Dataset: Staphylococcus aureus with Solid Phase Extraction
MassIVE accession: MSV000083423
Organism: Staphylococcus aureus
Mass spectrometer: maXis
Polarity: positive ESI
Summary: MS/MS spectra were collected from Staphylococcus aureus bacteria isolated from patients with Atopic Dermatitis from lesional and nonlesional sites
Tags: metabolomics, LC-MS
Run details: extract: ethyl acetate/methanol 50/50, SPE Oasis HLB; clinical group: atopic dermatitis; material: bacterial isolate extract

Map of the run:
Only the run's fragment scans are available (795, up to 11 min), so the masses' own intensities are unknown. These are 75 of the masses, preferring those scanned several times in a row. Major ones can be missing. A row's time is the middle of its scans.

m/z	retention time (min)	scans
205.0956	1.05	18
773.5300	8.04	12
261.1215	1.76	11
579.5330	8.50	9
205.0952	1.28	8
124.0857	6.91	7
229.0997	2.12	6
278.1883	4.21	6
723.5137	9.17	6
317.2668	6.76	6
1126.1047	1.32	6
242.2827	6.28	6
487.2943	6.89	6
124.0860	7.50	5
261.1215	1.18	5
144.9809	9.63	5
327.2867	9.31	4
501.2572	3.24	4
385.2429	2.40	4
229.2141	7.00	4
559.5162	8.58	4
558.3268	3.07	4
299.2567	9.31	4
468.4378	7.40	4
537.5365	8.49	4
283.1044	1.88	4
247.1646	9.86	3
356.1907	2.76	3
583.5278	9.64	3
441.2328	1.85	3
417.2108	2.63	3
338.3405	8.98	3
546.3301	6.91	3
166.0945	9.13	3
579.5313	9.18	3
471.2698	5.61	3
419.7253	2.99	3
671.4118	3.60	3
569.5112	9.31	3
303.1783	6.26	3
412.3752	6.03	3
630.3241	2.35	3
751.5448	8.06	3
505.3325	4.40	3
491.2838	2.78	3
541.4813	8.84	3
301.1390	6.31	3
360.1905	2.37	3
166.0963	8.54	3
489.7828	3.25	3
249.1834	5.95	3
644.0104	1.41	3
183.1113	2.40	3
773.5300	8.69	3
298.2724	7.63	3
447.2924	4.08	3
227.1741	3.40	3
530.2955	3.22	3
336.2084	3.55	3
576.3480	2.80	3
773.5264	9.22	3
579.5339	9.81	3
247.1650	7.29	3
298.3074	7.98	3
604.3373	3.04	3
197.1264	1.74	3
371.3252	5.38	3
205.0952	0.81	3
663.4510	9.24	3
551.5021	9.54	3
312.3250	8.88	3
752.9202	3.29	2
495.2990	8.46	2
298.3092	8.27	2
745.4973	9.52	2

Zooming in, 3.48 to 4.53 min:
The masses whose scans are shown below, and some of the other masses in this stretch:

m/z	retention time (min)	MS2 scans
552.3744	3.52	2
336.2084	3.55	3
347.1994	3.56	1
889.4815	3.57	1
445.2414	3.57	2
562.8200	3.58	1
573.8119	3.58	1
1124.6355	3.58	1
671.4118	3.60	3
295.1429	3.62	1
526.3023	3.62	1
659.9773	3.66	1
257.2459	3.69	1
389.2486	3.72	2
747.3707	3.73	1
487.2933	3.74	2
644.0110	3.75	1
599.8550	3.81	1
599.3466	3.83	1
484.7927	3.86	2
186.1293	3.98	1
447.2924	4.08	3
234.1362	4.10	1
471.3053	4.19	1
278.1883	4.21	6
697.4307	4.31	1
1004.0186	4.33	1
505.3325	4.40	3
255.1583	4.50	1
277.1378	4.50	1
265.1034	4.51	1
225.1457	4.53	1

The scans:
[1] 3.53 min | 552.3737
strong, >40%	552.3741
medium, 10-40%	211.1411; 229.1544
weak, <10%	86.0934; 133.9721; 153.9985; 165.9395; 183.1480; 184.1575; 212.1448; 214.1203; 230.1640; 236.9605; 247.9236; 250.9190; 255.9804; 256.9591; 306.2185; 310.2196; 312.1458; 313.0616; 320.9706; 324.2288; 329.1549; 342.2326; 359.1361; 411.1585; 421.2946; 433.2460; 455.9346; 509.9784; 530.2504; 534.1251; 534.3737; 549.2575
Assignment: Likely formula C28H49N5O6 ([M+H]+, ion C28H50N5O6+).
Candidates for C28H49N5O6 [M+H]+, with the chance of each:
CCC(C)C(N)C(=O)N1CCCC1C(=O)NC(C(=O)N1CCCC1C(=O)NC(C(=O)O)C(C)CC)C(C)CC (in silico), p=17%
CC(C)CC(N)C(=O)N1CCCC1C(=O)NC(CC(C)C)C(=O)N1CCCC1C(=O)NC(CC(C)C)C(=O)O, p=4%
other, p=79%
Peak formulas, by exact mass:
m/z 552.3741 C28H50N5O6+ (precursor)
m/z 342.2326 C12H32N5O6+
m/z 324.2288 C17H30N3O3+
m/z 312.1458 C15H22NO6+
m/z 306.2185 C17H28N3O2+
m/z 230.1640 C14H20N3+
m/z 229.1544 C11H21N2O3+
m/z 183.1480 C10H19N2O+
m/z 133.9721 C2NO6+

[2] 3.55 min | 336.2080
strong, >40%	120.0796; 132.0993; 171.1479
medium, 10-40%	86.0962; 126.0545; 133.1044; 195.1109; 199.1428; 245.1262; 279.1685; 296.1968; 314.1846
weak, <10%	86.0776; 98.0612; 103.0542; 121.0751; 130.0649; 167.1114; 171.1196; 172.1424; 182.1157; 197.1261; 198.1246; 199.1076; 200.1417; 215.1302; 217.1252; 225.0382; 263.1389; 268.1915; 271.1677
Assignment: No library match. No confident formula. Fragments with one fitting formula: 98.0612 C5H8NO+, 86.0962 C5H12N+. Often a marker: 86.0962 (leucine or isoleucine immonium); isomers are possible.

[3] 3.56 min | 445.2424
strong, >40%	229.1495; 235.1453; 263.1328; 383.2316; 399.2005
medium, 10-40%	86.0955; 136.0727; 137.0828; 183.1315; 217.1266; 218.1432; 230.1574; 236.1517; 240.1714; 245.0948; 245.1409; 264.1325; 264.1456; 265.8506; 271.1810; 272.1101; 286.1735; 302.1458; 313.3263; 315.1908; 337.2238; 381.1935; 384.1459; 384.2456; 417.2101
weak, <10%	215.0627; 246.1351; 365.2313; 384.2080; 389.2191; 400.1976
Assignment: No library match. No confident formula. Neutral losses: C2H4 to 417.2101, C2H6O to 399.2005. Fragments with one fitting formula: 86.0955 C5H12N+. Often a marker: 86.0955 (leucine or isoleucine immonium); isomers are possible.

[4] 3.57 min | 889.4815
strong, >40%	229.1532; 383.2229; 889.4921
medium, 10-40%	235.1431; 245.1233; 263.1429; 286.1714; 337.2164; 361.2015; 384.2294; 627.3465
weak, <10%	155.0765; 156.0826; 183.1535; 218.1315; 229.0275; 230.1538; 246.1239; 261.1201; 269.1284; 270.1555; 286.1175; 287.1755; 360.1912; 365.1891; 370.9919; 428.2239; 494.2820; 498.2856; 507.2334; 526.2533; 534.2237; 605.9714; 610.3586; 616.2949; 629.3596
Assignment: Tentative composition C46H65N8O10+.
Candidates for C46H64N8O10 [M+H]+, with the chance of each:
CCC(C)C(NC(=O)C1CCCN1C(=O)CNC(=O)C1CCCN1C(=O)C(Cc1ccccc1)NC(=O)C1CCCN1C(=O)C(Cc1ccc(O)cc1)NC(=O)C(N)C(C)C)C(=O)O, p=12%
other, p=88%
Peak formulas, by exact mass:
m/z 286.1714 C8H24N5O6+
m/z 286.1175 C15H16N3O3+

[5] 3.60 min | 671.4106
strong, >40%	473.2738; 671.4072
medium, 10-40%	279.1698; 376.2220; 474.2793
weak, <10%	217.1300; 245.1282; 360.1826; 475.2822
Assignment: [M+H]+ of C35H54N6O7; a weak lead is CC(C)CC(NC(=O)C(Cc1ccccc1)NC(=O)C1CCCN1C(=O)C1CCCN1C(=O)C(NC(=O)C(N)C(C)C)C(C)C)C(=O)O or something close to it. Likely class: Polypeptides.
Peak formulas, by exact mass:
m/z 671.4072 C35H55N6O7+ (precursor)
m/z 279.1698 C15H23N2O3+
m/z 245.1282 C14H17N2O2+
m/z 217.1300 C8H17N4O3+

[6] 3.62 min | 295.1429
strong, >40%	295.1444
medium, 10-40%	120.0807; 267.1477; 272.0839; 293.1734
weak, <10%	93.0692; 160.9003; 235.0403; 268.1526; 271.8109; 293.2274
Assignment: Tentative composition C18H19N2O2+.
Candidates for C18H18N2O2 [M+H]+, with the chance of each:
1,4-bis(4-methylphenyl)piperazine-2,5-dione, Cc1ccc(N2CC(=O)N(c3ccc(C)cc3)CC2=O)cc1, p=20%
1,4-bis(3-methylphenyl)piperazine-2,5-dione, Cc1cccc(N2CC(=O)N(c3cccc(C)c3)CC2=O)c1, p=3%
other, p=77%
Peak formulas, by exact mass:
m/z 295.1444 C18H19N2O2+ (precursor)
m/z 267.1477 C17H19N2O+ (CO lost)
m/z 120.0807 C8H10N+
m/z 93.0692 C7H9+

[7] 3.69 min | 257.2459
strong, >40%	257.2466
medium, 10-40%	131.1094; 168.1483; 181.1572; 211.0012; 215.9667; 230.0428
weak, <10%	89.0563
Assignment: Tentative composition C16H33O2+. This scan alone may not settle the call.

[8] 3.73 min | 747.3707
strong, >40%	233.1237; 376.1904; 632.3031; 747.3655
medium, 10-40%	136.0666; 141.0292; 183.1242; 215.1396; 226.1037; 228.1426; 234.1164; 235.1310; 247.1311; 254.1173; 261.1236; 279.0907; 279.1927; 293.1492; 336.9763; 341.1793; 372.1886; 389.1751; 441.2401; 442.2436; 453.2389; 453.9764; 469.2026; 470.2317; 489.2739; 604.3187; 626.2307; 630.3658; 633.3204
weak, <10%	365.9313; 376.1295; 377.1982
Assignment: Likely formula C39H50N6O9 ([M+H]+, ion C39H51N6O9+). This scan alone may not settle the call.
Peak formulas, by exact mass:
m/z 747.3655 C39H51N6O9+ (precursor)
m/z 632.3031 C34H42N5O7+
m/z 630.3658 C36H48N5O5+
m/z 376.1904 C24H26NO3+
m/z 254.1173 C16H16NO2+
m/z 234.1164 C7H16N5O4+
m/z 233.1237 C8H17N4O4+
m/z 228.1426 C9H18N5O2+
m/z 226.1037 C6H16N3O6+
m/z 215.1396 C10H19N2O3+
m/z 183.1242 C8H15N4O+
m/z 141.0292 C5H5N2O3+

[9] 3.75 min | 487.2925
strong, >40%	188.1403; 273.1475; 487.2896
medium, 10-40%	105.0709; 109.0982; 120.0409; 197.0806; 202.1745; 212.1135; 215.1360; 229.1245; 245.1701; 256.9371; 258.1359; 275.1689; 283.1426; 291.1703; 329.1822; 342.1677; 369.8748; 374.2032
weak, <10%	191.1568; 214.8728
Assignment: Tentative composition C26H39N4O5+. This scan alone may not settle the call.
Peak formulas, by exact mass:
m/z 487.2896 C26H39N4O5+ (precursor)
m/z 374.2032 C20H28N3O4+
m/z 342.1677 C20H24NO4+
m/z 283.1426 C17H19N2O2+
m/z 275.1689 C11H23N4O4+
m/z 273.1475 C17H21O3+
m/z 215.1360 C10H19N2O3+
m/z 105.0709 C8H9+

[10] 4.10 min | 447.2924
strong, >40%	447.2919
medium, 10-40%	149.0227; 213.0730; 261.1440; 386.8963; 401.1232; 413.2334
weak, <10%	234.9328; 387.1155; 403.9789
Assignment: Tentative composition C21H44NaO8+. Another ion of the same compound would help confirm this.

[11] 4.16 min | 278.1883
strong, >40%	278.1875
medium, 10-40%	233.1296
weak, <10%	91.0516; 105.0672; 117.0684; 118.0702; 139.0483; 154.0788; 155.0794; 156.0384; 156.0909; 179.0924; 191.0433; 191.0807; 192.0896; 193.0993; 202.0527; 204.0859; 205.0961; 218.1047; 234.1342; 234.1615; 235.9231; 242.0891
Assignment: Composition C20H24N+; not identified further. This scan alone may not settle the call.

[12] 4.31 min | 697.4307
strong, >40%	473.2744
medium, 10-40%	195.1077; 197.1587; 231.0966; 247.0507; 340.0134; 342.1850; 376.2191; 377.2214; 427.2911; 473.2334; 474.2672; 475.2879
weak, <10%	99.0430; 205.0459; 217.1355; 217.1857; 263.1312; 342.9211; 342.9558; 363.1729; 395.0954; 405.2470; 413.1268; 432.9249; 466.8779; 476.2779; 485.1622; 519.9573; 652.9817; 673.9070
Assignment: Likely formula C37H56N6O7 ([M+H]+, ion C37H57N6O7+). Likely class: Polypeptides. This scan alone may not settle the call.
Peak formulas, by exact mass:
m/z 473.2334 C24H33N4O6+
m/z 342.1850 C24H24NO+
m/z 195.1077 C5H15N4O4+
m/z 99.0430 C5H7O2+

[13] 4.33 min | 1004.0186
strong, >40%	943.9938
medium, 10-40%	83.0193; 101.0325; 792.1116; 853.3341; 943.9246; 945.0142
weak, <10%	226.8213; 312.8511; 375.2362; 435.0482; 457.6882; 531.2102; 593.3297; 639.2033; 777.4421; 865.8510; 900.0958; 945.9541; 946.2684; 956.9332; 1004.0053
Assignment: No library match. No confident formula. Neutral losses: C2H4O2 to 943.9938. Fragments with one fitting formula: 101.0325 C3H5N2O2+.

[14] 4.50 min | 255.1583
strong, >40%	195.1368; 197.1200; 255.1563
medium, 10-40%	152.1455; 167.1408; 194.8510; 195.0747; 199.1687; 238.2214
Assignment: Composition C14H23O4+; not identified further. This scan alone may not settle the call.

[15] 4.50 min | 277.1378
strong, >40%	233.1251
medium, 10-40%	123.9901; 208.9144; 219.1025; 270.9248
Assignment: Composition C14H22NaO4+; not identified further. Another ion of the same compound would help confirm this.

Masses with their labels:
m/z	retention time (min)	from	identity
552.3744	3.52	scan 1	probably C28H49N5O6 [M+H]+
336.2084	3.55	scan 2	no label
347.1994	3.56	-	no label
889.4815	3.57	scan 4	tentatively C46H65N8O10+
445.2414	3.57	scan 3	no label
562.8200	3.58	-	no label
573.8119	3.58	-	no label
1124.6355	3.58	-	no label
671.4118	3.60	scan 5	tentatively CC(C)CC(NC(=O)C(Cc1ccccc1)NC(=O)C1CCCN1C(=O)C1CCCN1C(=O)C(NC(=O)C(N)C(C)C)C(C)C)C(=O)O or an isomer, C35H54N6O7 [M+H]+
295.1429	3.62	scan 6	tentatively C18H19N2O2+
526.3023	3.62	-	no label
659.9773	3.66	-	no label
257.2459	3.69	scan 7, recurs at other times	tentatively C16H33O2+ (perhaps background, or a peak's tail)
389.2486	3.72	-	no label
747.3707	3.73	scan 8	probably C39H50N6O9 [M+H]+
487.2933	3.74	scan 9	tentatively C26H39N4O5+
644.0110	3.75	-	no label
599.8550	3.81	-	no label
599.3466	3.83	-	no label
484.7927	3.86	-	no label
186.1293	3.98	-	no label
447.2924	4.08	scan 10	tentatively C21H44NaO8+
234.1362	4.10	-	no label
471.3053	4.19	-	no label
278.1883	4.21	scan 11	probably C20H24N+
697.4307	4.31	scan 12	probably C37H56N6O7 [M+H]+
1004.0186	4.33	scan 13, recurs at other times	no label (perhaps background, or a peak's tail)
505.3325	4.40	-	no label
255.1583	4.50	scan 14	probably C14H23O4+
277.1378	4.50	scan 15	probably C14H22NaO4+
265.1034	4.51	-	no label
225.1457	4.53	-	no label